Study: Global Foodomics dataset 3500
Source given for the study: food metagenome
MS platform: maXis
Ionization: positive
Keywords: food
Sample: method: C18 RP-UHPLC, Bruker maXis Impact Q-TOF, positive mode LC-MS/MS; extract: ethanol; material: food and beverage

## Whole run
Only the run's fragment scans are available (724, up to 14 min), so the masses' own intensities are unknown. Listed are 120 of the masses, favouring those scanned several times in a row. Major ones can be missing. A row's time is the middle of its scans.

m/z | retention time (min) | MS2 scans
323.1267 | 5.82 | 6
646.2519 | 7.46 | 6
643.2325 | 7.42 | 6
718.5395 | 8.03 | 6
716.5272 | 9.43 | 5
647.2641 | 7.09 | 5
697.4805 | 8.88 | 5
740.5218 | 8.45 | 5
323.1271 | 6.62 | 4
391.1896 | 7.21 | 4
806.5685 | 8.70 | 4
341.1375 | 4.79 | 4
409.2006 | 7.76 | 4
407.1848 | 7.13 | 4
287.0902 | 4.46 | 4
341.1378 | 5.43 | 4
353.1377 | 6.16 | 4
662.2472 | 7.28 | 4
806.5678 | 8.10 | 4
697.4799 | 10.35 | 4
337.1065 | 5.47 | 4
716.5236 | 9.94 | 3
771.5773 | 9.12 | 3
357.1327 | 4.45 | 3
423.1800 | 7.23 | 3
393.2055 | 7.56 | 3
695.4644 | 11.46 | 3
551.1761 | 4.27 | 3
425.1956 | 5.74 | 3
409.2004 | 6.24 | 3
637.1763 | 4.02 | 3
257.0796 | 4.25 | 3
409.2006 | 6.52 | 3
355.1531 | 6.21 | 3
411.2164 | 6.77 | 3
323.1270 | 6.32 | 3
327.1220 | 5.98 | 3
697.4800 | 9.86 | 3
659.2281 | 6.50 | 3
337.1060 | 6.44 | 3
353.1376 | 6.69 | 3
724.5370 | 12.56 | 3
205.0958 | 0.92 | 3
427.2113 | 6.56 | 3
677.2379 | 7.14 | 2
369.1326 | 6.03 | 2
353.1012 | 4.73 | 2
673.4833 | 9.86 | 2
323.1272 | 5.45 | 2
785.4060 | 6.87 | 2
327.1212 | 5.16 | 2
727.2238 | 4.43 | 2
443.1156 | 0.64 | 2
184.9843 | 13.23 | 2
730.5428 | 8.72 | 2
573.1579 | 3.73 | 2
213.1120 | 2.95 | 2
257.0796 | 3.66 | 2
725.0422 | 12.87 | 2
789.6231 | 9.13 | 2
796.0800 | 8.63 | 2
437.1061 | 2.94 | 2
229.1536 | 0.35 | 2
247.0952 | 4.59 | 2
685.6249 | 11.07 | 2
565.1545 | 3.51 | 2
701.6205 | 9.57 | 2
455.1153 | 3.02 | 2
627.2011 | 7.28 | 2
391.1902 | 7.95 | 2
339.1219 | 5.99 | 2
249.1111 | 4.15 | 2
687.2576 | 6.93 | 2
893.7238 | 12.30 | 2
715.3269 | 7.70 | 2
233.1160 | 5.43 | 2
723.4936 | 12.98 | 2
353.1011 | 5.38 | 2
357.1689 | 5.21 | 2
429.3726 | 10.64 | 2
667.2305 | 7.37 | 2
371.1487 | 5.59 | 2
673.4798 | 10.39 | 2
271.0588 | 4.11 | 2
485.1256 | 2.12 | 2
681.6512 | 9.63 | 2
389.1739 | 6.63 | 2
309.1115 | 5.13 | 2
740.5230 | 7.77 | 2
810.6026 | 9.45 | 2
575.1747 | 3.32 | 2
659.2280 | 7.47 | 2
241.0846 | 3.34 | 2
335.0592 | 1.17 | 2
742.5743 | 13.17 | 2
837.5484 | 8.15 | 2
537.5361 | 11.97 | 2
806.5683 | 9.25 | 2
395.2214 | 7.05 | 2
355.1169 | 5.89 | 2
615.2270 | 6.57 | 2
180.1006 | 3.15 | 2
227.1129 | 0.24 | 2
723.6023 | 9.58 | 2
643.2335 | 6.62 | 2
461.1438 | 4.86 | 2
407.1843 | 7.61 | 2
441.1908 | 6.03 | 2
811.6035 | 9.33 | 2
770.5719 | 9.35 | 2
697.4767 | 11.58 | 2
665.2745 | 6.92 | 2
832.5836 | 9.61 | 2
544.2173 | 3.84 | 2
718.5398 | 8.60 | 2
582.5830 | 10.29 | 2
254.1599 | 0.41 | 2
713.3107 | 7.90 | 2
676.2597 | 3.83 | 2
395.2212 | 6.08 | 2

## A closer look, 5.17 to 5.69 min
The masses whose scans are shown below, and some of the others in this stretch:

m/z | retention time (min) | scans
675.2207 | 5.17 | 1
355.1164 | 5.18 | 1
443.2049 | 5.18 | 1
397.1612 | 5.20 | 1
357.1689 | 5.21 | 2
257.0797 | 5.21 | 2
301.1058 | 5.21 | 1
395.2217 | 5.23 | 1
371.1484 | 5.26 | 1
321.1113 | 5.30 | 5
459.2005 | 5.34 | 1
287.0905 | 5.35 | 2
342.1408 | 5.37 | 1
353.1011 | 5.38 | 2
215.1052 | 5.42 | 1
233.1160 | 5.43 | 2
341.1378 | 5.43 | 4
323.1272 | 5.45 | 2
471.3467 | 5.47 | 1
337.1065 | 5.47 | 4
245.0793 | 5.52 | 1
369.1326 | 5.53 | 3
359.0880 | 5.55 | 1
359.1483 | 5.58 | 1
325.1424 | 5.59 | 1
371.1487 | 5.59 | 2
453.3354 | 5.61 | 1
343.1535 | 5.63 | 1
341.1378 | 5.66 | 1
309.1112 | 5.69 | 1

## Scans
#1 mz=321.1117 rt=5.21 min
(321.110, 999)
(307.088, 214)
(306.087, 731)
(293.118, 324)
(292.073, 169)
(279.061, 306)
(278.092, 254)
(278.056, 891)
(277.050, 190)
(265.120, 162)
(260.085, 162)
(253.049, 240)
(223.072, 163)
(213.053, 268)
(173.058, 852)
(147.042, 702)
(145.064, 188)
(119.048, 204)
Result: Composition C20H17O4+; not identified further.
Fragment ions: 119.048: C8H7O+; 145.064: C10H9O+ loss of C10H8O3; 147.042: C9H7O2+ loss of C11H10O2; 173.058: C11H9O2+ loss of C9H8O2; 213.053: C13H9O3+ loss of C7H8O; 223.072: C15H11O2+ loss of C5H6O2; 253.049: C15H9O4+ loss of C5H8; 265.120: C18H17O2+ loss of C2O2; 321.110: C20H17O4+ precursor

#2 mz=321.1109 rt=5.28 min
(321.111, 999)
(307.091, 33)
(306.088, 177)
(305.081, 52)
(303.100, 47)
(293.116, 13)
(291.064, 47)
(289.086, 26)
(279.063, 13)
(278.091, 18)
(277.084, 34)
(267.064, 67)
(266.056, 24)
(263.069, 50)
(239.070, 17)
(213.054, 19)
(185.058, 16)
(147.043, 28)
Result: C20H17O4+; most likely C20H16O4 as [M+H]+. No structure assigned.
Fragment ions: 147.043: C9H7O2+ loss of C11H10O2; 185.058: C12H9O2+ loss of C8H8O2; 213.054: C13H9O3+ loss of C7H8O; 239.070: C15H11O3+ loss of C5H6O; 263.069: C17H11O3+ loss of C3H6O; 267.064: C16H11O4+ loss of C4H6; 277.084: C18H13O3+ loss of C2H4O; 279.063: C17H11O4+ loss of C3H6; 289.086: C19H13O3+ loss of CH4O; 291.064: C18H11O4+ loss of C2H6; 293.116: C19H17O3+ loss of CO; 303.100: C20H15O3+ loss of H2O; 305.081: C19H13O4+ loss of CH4; 321.111: C20H17O4+ precursor

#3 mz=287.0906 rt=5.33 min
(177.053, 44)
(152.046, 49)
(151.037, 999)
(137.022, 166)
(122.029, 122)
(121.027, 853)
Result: Composition C16H15O5+; not identified further.
Fragment ions: 121.027: C7H5O2+ loss of C9H10O3; 137.022: C7H5O3+ loss of C9H10O2; 151.037: C8H7O3+ loss of C8H8O2; 177.053: C10H9O3+ loss of C6H6O2

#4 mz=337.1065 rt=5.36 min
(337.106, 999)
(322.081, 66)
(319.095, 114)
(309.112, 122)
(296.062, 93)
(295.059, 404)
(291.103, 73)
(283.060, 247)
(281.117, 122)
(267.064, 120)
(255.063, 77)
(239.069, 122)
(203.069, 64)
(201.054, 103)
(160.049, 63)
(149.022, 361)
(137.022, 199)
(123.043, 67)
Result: Formula C20H16O5, ion [M+H]+. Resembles Glabrone (CC1(C)C=Cc2c(ccc(-c3coc4cc(O)ccc4c3=O)c2O)O1) but not peak for peak; possibly an isomer.
Fragment ions: 137.022: C7H5O3+; 149.022: C8H5O3+ loss of C12H12O2; 201.054: C12H9O3+ loss of C8H8O2; 239.069: C15H11O3+ loss of C5H6O2; 255.063: C15H11O4+ loss of C5H6O; 267.064: C16H11O4+ loss of C4H6O; 281.117: C18H17O3+ loss of C2O2; 283.060: C16H11O5+ loss of C4H6; 295.059: C17H11O5+ loss of C3H6; 309.112: C19H17O4+ loss of CO; 319.095: C20H15O4+ loss of H2O; 337.106: C20H17O5+ precursor

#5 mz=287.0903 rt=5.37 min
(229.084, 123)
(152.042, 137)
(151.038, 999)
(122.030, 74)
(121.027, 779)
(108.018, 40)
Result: Composition C16H15O5+; not identified further.
Fragment ions: 121.027: C7H5O2+ loss of C9H10O3; 151.038: C8H7O3+ loss of C8H8O2; 229.084: C14H13O3+ loss of C2H2O2

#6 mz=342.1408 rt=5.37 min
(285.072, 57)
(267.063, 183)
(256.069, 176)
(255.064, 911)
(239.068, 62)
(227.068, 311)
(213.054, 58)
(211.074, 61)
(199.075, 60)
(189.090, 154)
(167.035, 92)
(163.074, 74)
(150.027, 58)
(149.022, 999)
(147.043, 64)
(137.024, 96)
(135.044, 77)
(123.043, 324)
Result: Composition C20H21O5+; not identified further. What was isolated is the M+1 isotope of that ion.

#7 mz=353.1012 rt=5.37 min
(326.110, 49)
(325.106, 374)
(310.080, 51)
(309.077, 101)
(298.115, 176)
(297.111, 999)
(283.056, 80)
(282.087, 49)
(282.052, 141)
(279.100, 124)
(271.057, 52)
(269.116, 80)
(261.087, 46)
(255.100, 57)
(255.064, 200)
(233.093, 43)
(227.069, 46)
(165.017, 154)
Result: Composition C20H17O6+; not identified further.
Fragment ions: 165.017: C8H5O4+ loss of C12H12O2; 227.069: C14H11O3+ loss of C6H6O3; 233.093: C17H13O+ loss of C3H4O5; 255.064: C15H11O4+ loss of C5H6O2; 255.100: C16H15O3+ loss of C4H2O3; 261.087: C18H13O2+ loss of C2H4O4; 269.116: C17H17O3+ loss of C3O3; 271.057: C15H11O5+ loss of C5H6O; 279.100: C18H15O3+ loss of C2H2O3; 283.056: C16H11O5+ loss of C4H6O; 297.111: C18H17O4+ loss of C2O2; 325.106: C19H17O5+ loss of CO

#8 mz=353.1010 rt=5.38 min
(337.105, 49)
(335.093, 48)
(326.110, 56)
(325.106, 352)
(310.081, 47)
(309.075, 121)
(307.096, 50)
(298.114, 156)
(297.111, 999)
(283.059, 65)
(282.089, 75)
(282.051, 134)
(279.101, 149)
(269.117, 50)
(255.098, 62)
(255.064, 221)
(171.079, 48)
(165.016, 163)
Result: C20H17O6+; most likely C20H16O6 as [M+H]+. No structure assigned.
Fragment ions: 165.016: C8H5O4+ loss of C12H12O2; 171.079: C12H11O+ loss of C8H6O5; 255.064: C15H11O4+ loss of C5H6O2; 255.098: C16H15O3+ loss of C4H2O3; 269.117: C17H17O3+ loss of C3O3; 279.101: C18H15O3+ loss of C2H2O3; 283.059: C16H11O5+ loss of C4H6O; 297.111: C18H17O4+ loss of C2O2; 307.096: C19H15O4+ loss of CH2O2; 309.075: C18H13O5+ loss of C2H4O; 325.106: C19H17O5+ loss of CO

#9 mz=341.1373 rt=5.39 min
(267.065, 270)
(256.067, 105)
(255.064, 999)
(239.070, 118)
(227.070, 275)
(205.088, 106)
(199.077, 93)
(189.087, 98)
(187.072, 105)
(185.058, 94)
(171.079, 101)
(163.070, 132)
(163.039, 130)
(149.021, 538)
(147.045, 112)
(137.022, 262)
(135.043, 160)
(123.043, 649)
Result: Composition C20H21O5+; not identified further.
Possible structures for C20H20O5 [M+H]+ (probability): 4-Dimethylallylglycinol, CC(C)=CCc1c(O)ccc2c1OCC1(O)c3ccc(O)cc3OC21 (0.07); Glyceocarpin, CC(C)=CCc1cc2c(cc1O)OCC1(O)c3ccc(O)cc3OC21 (0.07); 5-Deoxykievitone, CC(C)=CCc1c(O)ccc2c1OCC(c1ccc(O)cc1O)C2=O (0.04); none of these (0.82)
Fragment ions: 123.043: C7H7O2+; 135.043: C8H7O2+; 137.022: C7H5O3+; 149.021: C8H5O3+ loss of C12H16O2; 163.039: C9H7O3+ loss of C11H14O2; 171.079: C12H11O+ loss of C8H10O4; 185.058: C12H9O2+ loss of C8H12O3; 187.072: C12H11O2+ loss of C8H10O3; 227.070: C14H11O3+ loss of C6H10O2; 239.070: C15H11O3+ loss of C5H10O2; 255.064: C15H11O4+ loss of C5H10O; 267.065: C16H11O4+ loss of C4H10O

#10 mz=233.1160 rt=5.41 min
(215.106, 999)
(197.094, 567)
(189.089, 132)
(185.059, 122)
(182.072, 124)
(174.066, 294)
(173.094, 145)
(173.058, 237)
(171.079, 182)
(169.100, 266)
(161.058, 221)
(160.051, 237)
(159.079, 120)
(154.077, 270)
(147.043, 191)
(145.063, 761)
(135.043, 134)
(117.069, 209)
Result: Composition C14H17O3+; not identified further.
Fragment ions: 117.069: C9H9+ loss of C5H8O3; 135.043: C8H7O2+ loss of C6H10O; 145.063: C10H9O+ loss of C4H8O2; 147.043: C9H7O2+ loss of C5H10O; 159.079: C11H11O+ loss of C3H6O2; 161.058: C10H9O2+ loss of C4H8O; 169.100: C13H13+ loss of CH2O2 + H2O; 171.079: C12H11O+ loss of C2H6O2; 173.058: C11H9O2+ loss of C3H8O; 173.094: C12H13O+ loss of C2H4O2; 185.059: C12H9O2+; 189.089: C12H13O2+ loss of C2H4O; 197.094: C14H13O+ loss of 2 H2O; 215.106: C14H15O2+ loss of H2O

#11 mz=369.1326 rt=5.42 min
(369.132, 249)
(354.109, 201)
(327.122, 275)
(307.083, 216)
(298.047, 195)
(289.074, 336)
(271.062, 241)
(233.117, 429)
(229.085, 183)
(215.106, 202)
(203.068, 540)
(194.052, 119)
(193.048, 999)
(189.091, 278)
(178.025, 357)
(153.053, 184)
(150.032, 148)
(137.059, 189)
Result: C21H21O6+; most likely C21H20O6 as [M+H]+. No structure assigned.
Fragment ions: 137.059: C8H9O2+; 153.053: C8H9O3+; 189.091: C12H13O2+ loss of C9H8O4; 193.048: C10H9O4+ loss of C11H12O2; 203.068: C12H11O3+ loss of C9H10O3; 215.106: C14H15O2+ loss of C7H6O4; 229.085: C14H13O3+ loss of C7H8O3; 233.117: C14H17O3+ loss of C7H4O3; 327.122: C19H19O5+ loss of C2H2O; 369.132: C21H21O6+ precursor

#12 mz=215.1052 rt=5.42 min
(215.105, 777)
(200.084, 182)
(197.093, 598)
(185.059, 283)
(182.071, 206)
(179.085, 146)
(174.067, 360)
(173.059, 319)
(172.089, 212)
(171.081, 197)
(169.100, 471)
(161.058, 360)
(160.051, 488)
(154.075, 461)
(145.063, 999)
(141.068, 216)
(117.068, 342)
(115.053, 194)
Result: Composition C14H15O2+; not identified further.
Fragment ions: 115.053: C9H7+ loss of C5H8O2; 117.068: C9H9+ loss of C5H6O2; 141.068: C11H9+ loss of C3H6O2; 145.063: C10H9O+ loss of C4H6O; 161.058: C10H9O2+ loss of C4H6; 169.100: C13H13+ loss of CH2O2; 173.059: C11H9O2+ loss of C3H6; 179.085: C14H11+ loss of 2 H2O; 185.059: C12H9O2+ loss of C2H6; 197.093: C14H13O+ loss of H2O; 215.105: C14H15O2+ precursor

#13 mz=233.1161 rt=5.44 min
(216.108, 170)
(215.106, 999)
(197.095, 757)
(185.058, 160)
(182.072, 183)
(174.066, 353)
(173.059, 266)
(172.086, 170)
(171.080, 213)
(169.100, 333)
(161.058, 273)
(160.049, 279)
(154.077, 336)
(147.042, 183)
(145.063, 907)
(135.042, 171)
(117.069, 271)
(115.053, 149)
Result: Composition C14H17O3+; not identified further.
Fragment ions: 115.053: C9H7+ loss of C5H10O3; 117.069: C9H9+ loss of C5H8O3; 135.042: C8H7O2+ loss of C6H10O; 145.063: C10H9O+ loss of C4H8O2; 147.042: C9H7O2+ loss of C5H10O; 161.058: C10H9O2+ loss of C4H8O; 169.100: C13H13+ loss of CH2O2 + H2O; 171.080: C12H11O+ loss of C2H6O2; 173.059: C11H9O2+ loss of C3H8O; 185.058: C12H9O2+; 197.095: C14H13O+ loss of 2 H2O; 215.106: C14H15O2+ loss of H2O

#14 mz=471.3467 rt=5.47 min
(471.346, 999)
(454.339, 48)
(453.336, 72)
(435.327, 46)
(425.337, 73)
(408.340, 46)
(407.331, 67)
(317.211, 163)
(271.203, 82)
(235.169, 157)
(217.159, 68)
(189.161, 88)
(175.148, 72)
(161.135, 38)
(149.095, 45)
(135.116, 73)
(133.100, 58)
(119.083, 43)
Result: Level 2: enoxolone | C30H46O4 | [M+H]+ | CC1(C(=O)O)CCC2(C)CCC3(C)C(=CC(=O)C4C5(C)CCC(O)C(C)(C)C5CCC43C)C2C1 The spectrum does not separate it from CC1(C(=O)O)CCC2(C)CCC3(C)C(=C2C1)CC(=O)C1C2(C)CCC(O)C(C)(C)C2CCC13C.
Fragment ions: 119.083: C9H11+; 133.100: C10H13+; 135.116: C10H15+; 149.095: C10H13O+; 189.161: C14H21+; 217.159: C15H21O+; 235.169: C15H23O2+; 271.203: C19H27O+; 317.211: C20H29O3+ loss of C10H18O; 407.331: C29H43O+ loss of CH2O2 + H2O; 425.337: C29H45O2+ loss of CH2O2; 453.336: C30H45O3+ loss of H2O; 471.346: C30H47O4+ precursor

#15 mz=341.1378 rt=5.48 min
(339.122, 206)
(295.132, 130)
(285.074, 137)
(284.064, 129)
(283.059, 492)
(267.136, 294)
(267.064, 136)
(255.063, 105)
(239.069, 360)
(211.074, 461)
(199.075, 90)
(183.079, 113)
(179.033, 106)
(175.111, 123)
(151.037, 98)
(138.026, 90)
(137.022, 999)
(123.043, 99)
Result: Tentatively CC(C)=CCc1cc(C2Oc3cc(O)ccc3C(=O)C2O)ccc1O or a related isomer (C20H20O5, [M+H]+).
Possible structures for C20H20O5 [M+H]+ (probability): CC(C)=CCc1cc(C2Oc3cc(O)ccc3C(=O)C2O)ccc1O (0.40); none of these (0.60)
Fragment ions: 123.043: C7H7O2+; 137.022: C7H5O3+; 151.037: C8H7O3+ loss of C12H14O2; 175.111: C12H15O+ loss of C8H6O4; 179.033: C9H7O4+ loss of C11H14O; 183.079: C13H11O+ loss of C7H10O4; 199.075: C13H11O2+ loss of C7H10O3; 211.074: C14H11O2+ loss of C6H10O3; 239.069: C15H11O3+ loss of C5H10O2; 255.063: C15H11O4+ loss of C5H10O; 267.064: C16H11O4+ loss of C4H10O; 267.136: C18H19O2+ loss of C2H2O3; 283.059: C16H11O5+ loss of C4H10; 285.074: C16H13O5+ loss of C4H8; 295.132: C19H19O3+ loss of CH2O2

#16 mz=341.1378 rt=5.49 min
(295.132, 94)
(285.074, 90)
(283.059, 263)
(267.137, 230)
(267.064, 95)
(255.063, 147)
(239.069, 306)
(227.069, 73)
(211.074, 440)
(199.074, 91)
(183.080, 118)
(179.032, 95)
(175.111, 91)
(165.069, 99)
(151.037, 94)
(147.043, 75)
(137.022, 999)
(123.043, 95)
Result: Composition C20H21O5+; not identified further.
Fragment ions: 123.043: C7H7O2+; 137.022: C7H5O3+; 147.043: C9H7O2+ loss of C11H14O3; 151.037: C8H7O3+ loss of C12H14O2; 165.069: C13H9+ loss of C7H12O5; 175.111: C12H15O+ loss of C8H6O4; 179.032: C9H7O4+ loss of C11H14O; 183.080: C13H11O+ loss of C7H10O4; 199.074: C13H11O2+ loss of C7H10O3; 211.074: C14H11O2+ loss of C6H10O3; 227.069: C14H11O3+ loss of C6H10O2; 239.069: C15H11O3+ loss of C5H10O2; 255.063: C15H11O4+ loss of C5H10O; 267.064: C16H11O4+ loss of C4H10O; 267.137: C18H19O2+ loss of C2H2O3; 283.059: C16H11O5+ loss of C4H10; 285.074: C16H13O5+ loss of C4H8; 295.132: C19H19O3+ loss of CH2O2

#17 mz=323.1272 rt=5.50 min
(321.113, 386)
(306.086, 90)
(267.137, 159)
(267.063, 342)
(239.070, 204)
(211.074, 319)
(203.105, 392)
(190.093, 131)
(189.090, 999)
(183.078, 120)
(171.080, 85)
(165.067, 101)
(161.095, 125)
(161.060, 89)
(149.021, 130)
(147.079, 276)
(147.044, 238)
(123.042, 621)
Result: Comes out with scan 15, and together they fit one molecule, C20H20O5, as [M+H]+ there and [M+H-H2O]+ here. The ion is then C20H19O4+.
Possible structures for C20H18O4 [M+H]+ (probability): Phaseollin, CC1(C)C=Cc2c(ccc3c2OC2c4ccc(O)cc4OCC32)O1 (0.10); Isoneorautenol, CC1(C)C=Cc2cc3c(cc2O1)OC1c2ccc(O)cc2OCC31 (0.08); Neorautenol, CC1(C)C=Cc2cc3c(cc2O1)OCC1c2ccc(O)cc2OC31 (0.07); none of these (0.75)
Fragment ions: 123.042: C7H7O2+; 147.044: C9H7O2+ loss of C11H12O2; 147.079: C10H11O+ loss of C10H8O3; 149.021: C8H5O3+ loss of C12H14O; 161.095: C11H13O+ loss of C9H6O3; 165.067: C13H9+ loss of C7H10O4; 171.080: C12H11O+ loss of C8H8O3; 183.078: C13H11O+ loss of C7H8O3; 189.090: C12H13O2+ loss of C8H6O2; 203.105: C13H15O2+ loss of C7H4O2; 211.074: C14H11O2+ loss of C6H8O2; 239.070: C15H11O3+ loss of C5H8O; 267.063: C16H11O4+ loss of C4H8; 267.137: C18H19O2+ loss of C2O2

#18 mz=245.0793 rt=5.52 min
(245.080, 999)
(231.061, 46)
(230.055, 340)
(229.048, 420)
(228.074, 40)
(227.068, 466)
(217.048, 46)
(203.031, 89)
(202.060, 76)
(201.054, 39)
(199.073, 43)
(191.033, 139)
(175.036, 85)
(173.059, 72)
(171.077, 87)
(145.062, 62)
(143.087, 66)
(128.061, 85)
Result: C14H13O4+; most likely C14H12O4 as [M+H]+. No structure assigned.
Possible structures for C14H12O4 [M+H]+ (probability): Cedrecoumarin A, CC1(C)C=Cc2c(c(O)cc3oc(=O)ccc23)O1 (0.08); 7-hydroxyalloxanthyletin, CC1(C)C=Cc2c(O)cc3oc(=O)ccc3c2O1 (0.06); 6-hydroxy-3,3-dimethylpyrano[3,2-f]chromen-8-one, CC1(C)C=Cc2c(cc(O)c3oc(=O)ccc23)O1 (0.05); 5-hydroxyseselin, CC1(C)C=Cc2c(cc(O)c3ccc(=O)oc23)O1 (0.05); 5-hydroxy-2,2-dimethylpyrano[3,2-g]chromen-8-one, CC1(C)C=Cc2c(cc3oc(=O)ccc3c2O)O1 (in silico) (0.04); none of these (0.72)
Fragment ions: 173.059: C11H9O2+ loss of C3H4O2; 191.033: C10H7O4+ loss of C4H6; 199.073: C13H11O2+ loss of CH2O2; 201.054: C12H9O3+ loss of C2H4O; 203.031: C11H7O4+ loss of C3H6; 217.048: C12H9O4+ loss of C2H4; 227.068: C14H11O3+ loss of H2O; 229.048: C13H9O4+ loss of CH4; 245.080: C14H13O4+ precursor

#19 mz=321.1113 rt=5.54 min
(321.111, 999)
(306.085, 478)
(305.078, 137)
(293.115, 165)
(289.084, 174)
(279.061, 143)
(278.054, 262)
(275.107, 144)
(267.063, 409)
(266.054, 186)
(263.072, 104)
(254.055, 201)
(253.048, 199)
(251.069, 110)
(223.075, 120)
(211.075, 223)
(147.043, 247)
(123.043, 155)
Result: Composition C20H17O4+; not identified further.
Fragment ions: 123.043: C7H7O2+ loss of C13H10O2; 147.043: C9H7O2+ loss of C11H10O2; 211.075: C14H11O2+ loss of C6H6O2; 223.075: C15H11O2+ loss of C5H6O2; 251.069: C16H11O3+ loss of C4H6O; 253.048: C15H9O4+ loss of C5H8; 267.063: C16H11O4+ loss of C4H6; 275.107: C19H15O2+ loss of CH2O2; 279.061: C17H11O4+ loss of C3H6; 289.084: C19H13O3+ loss of CH4O; 293.115: C19H17O3+ loss of CO; 305.078: C19H13O4+ loss of CH4; 321.111: C20H17O4+ precursor

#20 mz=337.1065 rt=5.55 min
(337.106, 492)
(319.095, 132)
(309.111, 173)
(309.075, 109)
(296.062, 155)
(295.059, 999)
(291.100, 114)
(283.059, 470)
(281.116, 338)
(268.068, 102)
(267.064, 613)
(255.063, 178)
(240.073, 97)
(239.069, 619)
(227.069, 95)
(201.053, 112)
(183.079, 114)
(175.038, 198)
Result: C20H17O5+; most likely C20H16O5 as [M+H]+. No structure assigned.
Possible structures for C20H16O5 [M+H]+ (probability): CC1(C)C=Cc2c(ccc(-c3cc4ccc(O)cc4oc3=O)c2O)O1 (in silico) (0.14); Glabrocoumarin, CC1(C)C=Cc2c(O)ccc(-c3cc4ccc(O)cc4oc3=O)c2O1 (0.11); Glabrone, CC1(C)C=Cc2c(ccc(-c3coc4cc(O)ccc4c3=O)c2O)O1 (0.07); none of these (0.68)
Fragment ions: 175.038: C10H7O3+ loss of C10H10O2; 183.079: C13H11O+ loss of C7H6O4; 201.053: C12H9O3+ loss of C8H8O2; 227.069: C14H11O3+ loss of C6H6O2; 239.069: C15H11O3+ loss of C5H6O2; 255.063: C15H11O4+ loss of C5H6O; 267.064: C16H11O4+ loss of C4H6O; 281.116: C18H17O3+ loss of C2O2; 283.059: C16H11O5+ loss of C4H6; 291.100: C19H15O3+ loss of CH2O2; 295.059: C17H11O5+ loss of C3H6; 309.075: C18H13O5+ loss of C2H4; 309.111: C19H17O4+ loss of CO; 319.095: C20H15O4+ loss of H2O; 337.106: C20H17O5+ precursor

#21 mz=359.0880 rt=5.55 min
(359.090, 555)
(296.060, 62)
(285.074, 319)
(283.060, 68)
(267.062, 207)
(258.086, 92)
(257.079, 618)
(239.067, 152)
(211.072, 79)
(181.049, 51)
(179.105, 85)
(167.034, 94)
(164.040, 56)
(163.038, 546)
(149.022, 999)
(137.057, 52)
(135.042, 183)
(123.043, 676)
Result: Elutes with scan 4, and the two masses fit one molecule, C20H16O5, as [M+H]+ there and [M+Na]+ here. From this scan alone: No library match. Candidate ion formulas, none certain: C20H16NaO5+, score 0.20; C17H15N2O7+, score 0.19.

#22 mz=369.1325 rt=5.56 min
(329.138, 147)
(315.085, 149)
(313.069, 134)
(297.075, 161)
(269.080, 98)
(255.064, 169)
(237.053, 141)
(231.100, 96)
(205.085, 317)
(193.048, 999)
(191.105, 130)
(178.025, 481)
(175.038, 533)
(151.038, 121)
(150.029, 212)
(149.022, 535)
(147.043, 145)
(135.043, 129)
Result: C21H21O6+; most likely C21H20O6 as [M+H]+. No structure assigned.
Fragment ions: 135.043: C8H7O2+; 147.043: C9H7O2+; 149.022: C8H5O3+; 151.038: C8H7O3+; 175.038: C10H7O3+ loss of C11H14O3; 191.105: C12H15O2+ loss of C9H6O4; 193.048: C10H9O4+ loss of C11H12O2; 205.085: C12H13O3+ loss of C9H8O3; 231.100: C14H15O3+ loss of C7H6O3; 237.053: C15H9O3+ loss of C6H12O3; 255.064: C15H11O4+ loss of C6H10O2; 269.080: C16H13O4+ loss of C5H8O2; 297.075: C17H13O5+ loss of C4H8O; 313.069: C17H13O6+ loss of C4H8; 315.085: C17H15O6+ loss of C4H6

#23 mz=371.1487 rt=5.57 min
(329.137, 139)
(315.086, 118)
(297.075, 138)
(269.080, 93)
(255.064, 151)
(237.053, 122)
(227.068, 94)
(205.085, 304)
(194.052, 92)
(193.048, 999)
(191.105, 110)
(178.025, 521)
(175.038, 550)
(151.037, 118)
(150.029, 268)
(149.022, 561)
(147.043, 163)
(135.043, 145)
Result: Tentatively COc1c(C=CC(=O)c2cc(O)c(O)c(CC=C(C)C)c2)ccc(O)c1O or a related isomer (C21H22O6, [M+H]+).
Possible structures for C21H22O6 [M+H]+ (probability): COc1c(C=CC(=O)c2cc(O)c(O)c(CC=C(C)C)c2)ccc(O)c1O (0.40); none of these (0.60)
Fragment ions: 135.043: C8H7O2+; 147.043: C9H7O2+; 149.022: C8H5O3+; 151.037: C8H7O3+; 175.038: C10H7O3+ loss of C11H16O3; 191.105: C12H15O2+ loss of C9H8O4; 193.048: C10H9O4+ loss of C11H14O2; 205.085: C12H13O3+ loss of C9H10O3; 227.068: C14H11O3+ loss of C7H12O3; 237.053: C15H9O3+ loss of C6H14O3; 255.064: C15H11O4+ loss of C6H12O2; 269.080: C16H13O4+ loss of C5H10O2; 297.075: C17H13O5+ loss of C4H10O; 315.086: C17H15O6+ loss of C4H8; 329.137: C19H21O5+ loss of C2H2O

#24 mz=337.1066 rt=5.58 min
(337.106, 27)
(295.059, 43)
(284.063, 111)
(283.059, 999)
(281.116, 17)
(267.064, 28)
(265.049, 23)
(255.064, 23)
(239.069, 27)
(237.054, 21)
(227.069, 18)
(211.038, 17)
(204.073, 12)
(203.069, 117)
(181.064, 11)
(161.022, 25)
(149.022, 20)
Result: Ion formula probably C20H17O5+.
Fragment ions: 203.069: C12H11O3+ loss of C8H6O2; 283.059: C16H11O5+ loss of C4H6; 295.059: C17H11O5+ loss of C3H6; 337.106: C20H17O5+ precursor

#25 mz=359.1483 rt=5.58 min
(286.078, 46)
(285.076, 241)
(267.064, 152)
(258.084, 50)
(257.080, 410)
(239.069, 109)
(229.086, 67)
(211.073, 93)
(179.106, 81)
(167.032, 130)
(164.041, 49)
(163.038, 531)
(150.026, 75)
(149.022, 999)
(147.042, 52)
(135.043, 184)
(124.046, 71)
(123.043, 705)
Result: C20H23O6+; most likely C20H22O6 as [M+H]+. No structure assigned.
Possible structures for C20H22O6 [M+H]+ (probability): CC(C)=CCc1c(O)ccc(C(=O)C(O)Cc2ccc(O)c(O)c2)c1O (0.24); 5-Deoxykievitone, CC(C)(O)CCc1c(O)ccc2c1OCC(c1ccc(O)cc1O)C2=O (0.04); none of these (0.72)
Fragment ions: 123.043: C7H7O2+; 135.043: C8H7O2+; 147.042: C9H7O2+; 149.022: C8H5O3+; 163.038: C9H7O3+ loss of C11H16O3; 167.032: C8H7O4+ loss of C12H16O2; 179.106: C11H15O2+ loss of C9H8O4; 211.073: C14H11O2+ loss of C6H12O4; 229.086: C14H13O3+ loss of C6H10O3; 239.069: C15H11O3+ loss of C5H12O3; 257.080: C15H13O4+ loss of C5H10O2; 285.076: C16H13O5+ loss of C4H10O

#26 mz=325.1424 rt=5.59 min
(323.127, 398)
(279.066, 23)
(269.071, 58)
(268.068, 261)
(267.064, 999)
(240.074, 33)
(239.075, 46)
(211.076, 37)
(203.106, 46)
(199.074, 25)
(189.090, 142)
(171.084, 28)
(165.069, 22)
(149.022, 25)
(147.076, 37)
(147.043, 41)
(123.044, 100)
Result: C20H21O4+; most likely C20H20O4 as [M+H]+. No structure assigned. Class: Isoflavonoids.
Possible structures for C20H20O4 [M+H]+ (probability): Phaseollidin, CC(C)=CCc1c(O)ccc2c1OC1c3ccc(O)cc3OCC21 (0.22); Homoedudiol, CC(C)=CCc1cc2c(cc1O)OC1c3ccc(O)cc3OCC21 (0.08); Glabridin, CC1(C)C=Cc2c(ccc3c2OCC(c2ccc(O)cc2O)C3)O1 (0.05); TRRAP-IN-1, CC(C)=CCc1c(O)ccc2c1OCC1c3ccc(O)cc3OC21 (0.04); none of these (0.61)
Fragment ions: 123.044: C7H7O2+; 147.043: C9H7O2+ loss of C11H14O2; 189.090: C12H13O2+ loss of C8H8O2; 203.106: C13H15O2+ loss of C7H6O2; 267.064: C16H11O4+ loss of C4H10

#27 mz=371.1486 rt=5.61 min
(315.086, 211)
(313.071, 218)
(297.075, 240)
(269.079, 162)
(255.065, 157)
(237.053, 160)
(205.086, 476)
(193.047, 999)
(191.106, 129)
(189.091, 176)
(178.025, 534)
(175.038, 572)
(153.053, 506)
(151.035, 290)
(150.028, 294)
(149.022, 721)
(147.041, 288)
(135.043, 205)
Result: Tentatively COc1c(C=CC(=O)c2cc(O)c(O)c(CC=C(C)C)c2)ccc(O)c1O or a related isomer (C21H22O6, [M+H]+).
Possible structures for C21H22O6 [M+H]+ (probability): COc1c(C=CC(=O)c2cc(O)c(O)c(CC=C(C)C)c2)ccc(O)c1O (0.40); none of these (0.60)
Fragment ions: 135.043: C8H7O2+; 149.022: C8H5O3+; 153.053: C8H9O3+; 175.038: C10H7O3+ loss of C11H16O3; 189.091: C12H13O2+ loss of C9H10O4; 191.106: C12H15O2+ loss of C9H8O4; 193.047: C10H9O4+ loss of C11H14O2; 205.086: C12H13O3+ loss of C9H10O3; 237.053: C15H9O3+ loss of C6H14O3; 255.065: C15H11O4+ loss of C6H12O2; 269.079: C16H13O4+ loss of C5H10O2; 297.075: C17H13O5+ loss of C4H10O; 313.071: C17H13O6+ loss of C4H10; 315.086: C17H15O6+ loss of C4H8

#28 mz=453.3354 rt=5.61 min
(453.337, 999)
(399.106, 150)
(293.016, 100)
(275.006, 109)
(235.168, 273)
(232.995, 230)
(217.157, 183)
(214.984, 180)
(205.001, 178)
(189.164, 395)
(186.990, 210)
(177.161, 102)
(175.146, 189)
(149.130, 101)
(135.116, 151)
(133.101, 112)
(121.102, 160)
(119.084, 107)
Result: C30H45O3+; most likely C30H44O3 as [M+H]+. No structure assigned.
Possible structures (probability): CC1CCC2(C)CCC3(C)C(=CC(=O)C4C5(C)CC=CC(C)(C(=O)O)C5CCC43C)C2C1C as [M+H]+ (0.08); CC1(C(=O)O)CCC2(C)CCC3(C)C(=CC(=O)C4=C5CCCC(C)(C)C5(C)CCC43C)C2C1 as [M+H]+ (0.04); enoxolone, CC1(C(=O)O)CCC2(C)CCC3(C)C(=CC(=O)C4C5(C)CCC(O)C(C)(C)C5CCC43C)C2C1 as [M+H-H2O]+ (0.04); Obtusilin, CC1CCC2(C(=O)O)CCC3(C)C(=CC(=O)C4C5(C)CCC(O)C(C)(C)C5CCC43C)C2C1C as [M+H-H2O]+ (0.03); CC1(C(=O)O)CCC2(C)CCC3(C)C(=C2C1)CC(=O)C1C2(C)CC=CC(C)(C)C2CCC13C as [M+H]+ (in silico) (0.03); none of these (0.78)
Fragment ions: 119.084: C9H11+; 121.102: C9H13+; 133.101: C10H13+; 135.116: C10H15+; 149.130: C11H17+; 175.146: C13H19+; 177.161: C13H21+; 189.164: C14H21+; 217.157: C15H21O+; 235.168: C15H23O2+; 453.337: C30H45O3+ precursor

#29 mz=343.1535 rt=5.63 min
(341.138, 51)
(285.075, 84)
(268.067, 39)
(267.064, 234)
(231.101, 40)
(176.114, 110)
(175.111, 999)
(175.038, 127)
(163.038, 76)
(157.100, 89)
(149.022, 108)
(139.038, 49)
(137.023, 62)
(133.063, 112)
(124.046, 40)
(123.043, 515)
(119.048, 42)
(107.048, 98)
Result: C20H23O5+; most likely C20H22O5 as [M+H]+. No structure assigned.
Possible structures for C20H22O5 [M+H]+ (probability): CC(C)=CCc1cc(CC(O)C(=O)c2ccc(O)cc2O)ccc1O (0.39); CC1(C)CCc2cc(CC(=O)C(O)c3ccc(O)cc3O)ccc2O1 (in silico) (0.04); none of these (0.57)
Fragment ions: 107.048: C7H7O+; 119.048: C8H7O+; 123.043: C7H7O2+; 133.063: C9H9O+; 137.023: C7H5O3+; 139.038: C7H7O3+; 149.022: C8H5O3+ loss of C12H18O2; 157.100: C12H13+ loss of C8H10O5; 163.038: C9H7O3+ loss of C11H16O2; 175.038: C10H7O3+ loss of C10H16O2; 175.111: C12H15O+ loss of C8H8O4; 285.075: C16H13O5+ loss of C4H10

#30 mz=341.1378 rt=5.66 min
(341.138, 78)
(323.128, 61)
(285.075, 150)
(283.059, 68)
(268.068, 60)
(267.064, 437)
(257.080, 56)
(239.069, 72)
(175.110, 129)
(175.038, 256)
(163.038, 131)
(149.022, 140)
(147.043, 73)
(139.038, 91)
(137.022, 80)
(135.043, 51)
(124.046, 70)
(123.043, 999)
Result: Tentatively 5-Deoxykievitone, CC(C)=CCc1c(O)ccc2c1OCC(c1ccc(O)cc1O)C2=O or a related isomer (C20H20O5, [M+H]+). Class: Isoflavonoids.
Possible structures for C20H20O5 [M+H]+ (probability): 5-Deoxykievitone, CC(C)=CCc1c(O)ccc2c1OCC(c1ccc(O)cc1O)C2=O (0.23); CC(C)=CCc1c(O)ccc2c1OC(=O)C(c1ccc(O)cc1O)C2 (0.05); 2'-hydroxyneobavaisoflavanone, CC(C)=CCc1c(O)ccc(C2COc3cc(O)ccc3C2=O)c1O (0.04); CC(C)=CCc1cc2c(cc1O)OCC(c1ccc(O)cc1O)C2=O (0.03); none of these (0.65)
Fragment ions: 123.043: C7H7O2+; 135.043: C8H7O2+; 137.022: C7H5O3+; 139.038: C7H7O3+; 147.043: C9H7O2+ loss of C11H14O3; 149.022: C8H5O3+ loss of C12H16O2; 163.038: C9H7O3+ loss of C11H14O2; 175.038: C10H7O3+ loss of C10H14O2; 175.110: C12H15O+ loss of C8H6O4; 239.069: C15H11O3+ loss of C5H10O2; 257.080: C15H13O4+ loss of C5H8O; 267.064: C16H11O4+ loss of C4H10O; 283.059: C16H11O5+ loss of C4H10; 285.075: C16H13O5+ loss of C4H8; 323.128: C20H19O4+ loss of H2O; 341.138: C20H21O5+ precursor

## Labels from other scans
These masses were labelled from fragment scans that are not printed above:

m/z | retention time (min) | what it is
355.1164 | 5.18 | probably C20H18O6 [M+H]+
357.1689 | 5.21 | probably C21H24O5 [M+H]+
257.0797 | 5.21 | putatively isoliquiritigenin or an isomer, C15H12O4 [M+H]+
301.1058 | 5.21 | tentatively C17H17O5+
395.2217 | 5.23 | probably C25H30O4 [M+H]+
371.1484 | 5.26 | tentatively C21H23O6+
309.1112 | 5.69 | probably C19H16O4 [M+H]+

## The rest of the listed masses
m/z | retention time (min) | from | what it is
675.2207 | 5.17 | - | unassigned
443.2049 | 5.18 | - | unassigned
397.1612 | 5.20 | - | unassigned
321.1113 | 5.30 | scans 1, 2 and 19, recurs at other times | probably C20H16O4 [M+H]+ (perhaps background, or a peak's tail)
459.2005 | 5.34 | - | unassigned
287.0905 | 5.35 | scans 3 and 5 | C16H15O5+
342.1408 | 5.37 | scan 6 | perhaps an isotope peak of C20H21O5+
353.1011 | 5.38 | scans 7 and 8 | probably C20H16O6 [M+H]+
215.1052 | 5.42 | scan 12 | C14H15O2+
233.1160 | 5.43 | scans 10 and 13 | C14H17O3+
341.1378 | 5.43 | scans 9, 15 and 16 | tentatively CC(C)=CCc1cc(C2Oc3cc(O)ccc3C(=O)C2O)ccc1O or an isomer, C20H20O5 [M+H]+
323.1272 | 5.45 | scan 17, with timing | probably [M+H-H2O]+ of the molecule that gives 341.1378 (tentatively CC(C)=CCc1cc(C2Oc3cc(O)ccc3C(=O)C2O)ccc1O or an isomer)
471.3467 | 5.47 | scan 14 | putatively enoxolone or an isomer, C30H46O4 [M+H]+
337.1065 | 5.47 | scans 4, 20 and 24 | tentatively Glabrone or an isomer, C20H16O5 [M+H]+
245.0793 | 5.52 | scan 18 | probably C14H12O4 [M+H]+
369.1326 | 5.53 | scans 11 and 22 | probably C21H20O6 [M+H]+
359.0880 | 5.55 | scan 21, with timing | probably [M+Na]+ of the molecule that gives 337.1065 (tentatively Glabrone or an isomer)
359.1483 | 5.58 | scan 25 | probably C20H22O6 [M+H]+
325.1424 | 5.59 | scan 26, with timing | probably [M+H-H2O]+ of the molecule that gives 343.1535 (C20H22O5)
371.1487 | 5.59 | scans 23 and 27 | tentatively COc1c(C=CC(=O)c2cc(O)c(O)c(CC=C(C)C)c2)ccc(O)c1O or an isomer, C21H22O6 [M+H]+
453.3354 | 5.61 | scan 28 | probably C30H44O3 [M+H]+
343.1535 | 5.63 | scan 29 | probably C20H22O5 [M+H]+
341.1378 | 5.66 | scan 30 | tentatively 5-Deoxykievitone or an isomer, C20H20O5 [M+H]+

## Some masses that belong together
- At 5.43 min, 2 masses probably come from one molecule, tentatively CC(C)=CCc1cc(C2Oc3cc(O)ccc3C(=O)C2O)ccc1O or an isomer (C20H20O5): 341.1378 [M+H]+ and 323.1272 [M+H-H2O]+.
- At 5.47 min, 2 masses probably come from one molecule, tentatively Glabrone or an isomer (C20H16O5): 337.1065 [M+H]+ and 359.0880 [M+Na]+.
- At 5.63 min, 2 masses probably come from one molecule, C20H22O5: 343.1535 [M+H]+ and 325.1424 [M+H-H2O]+.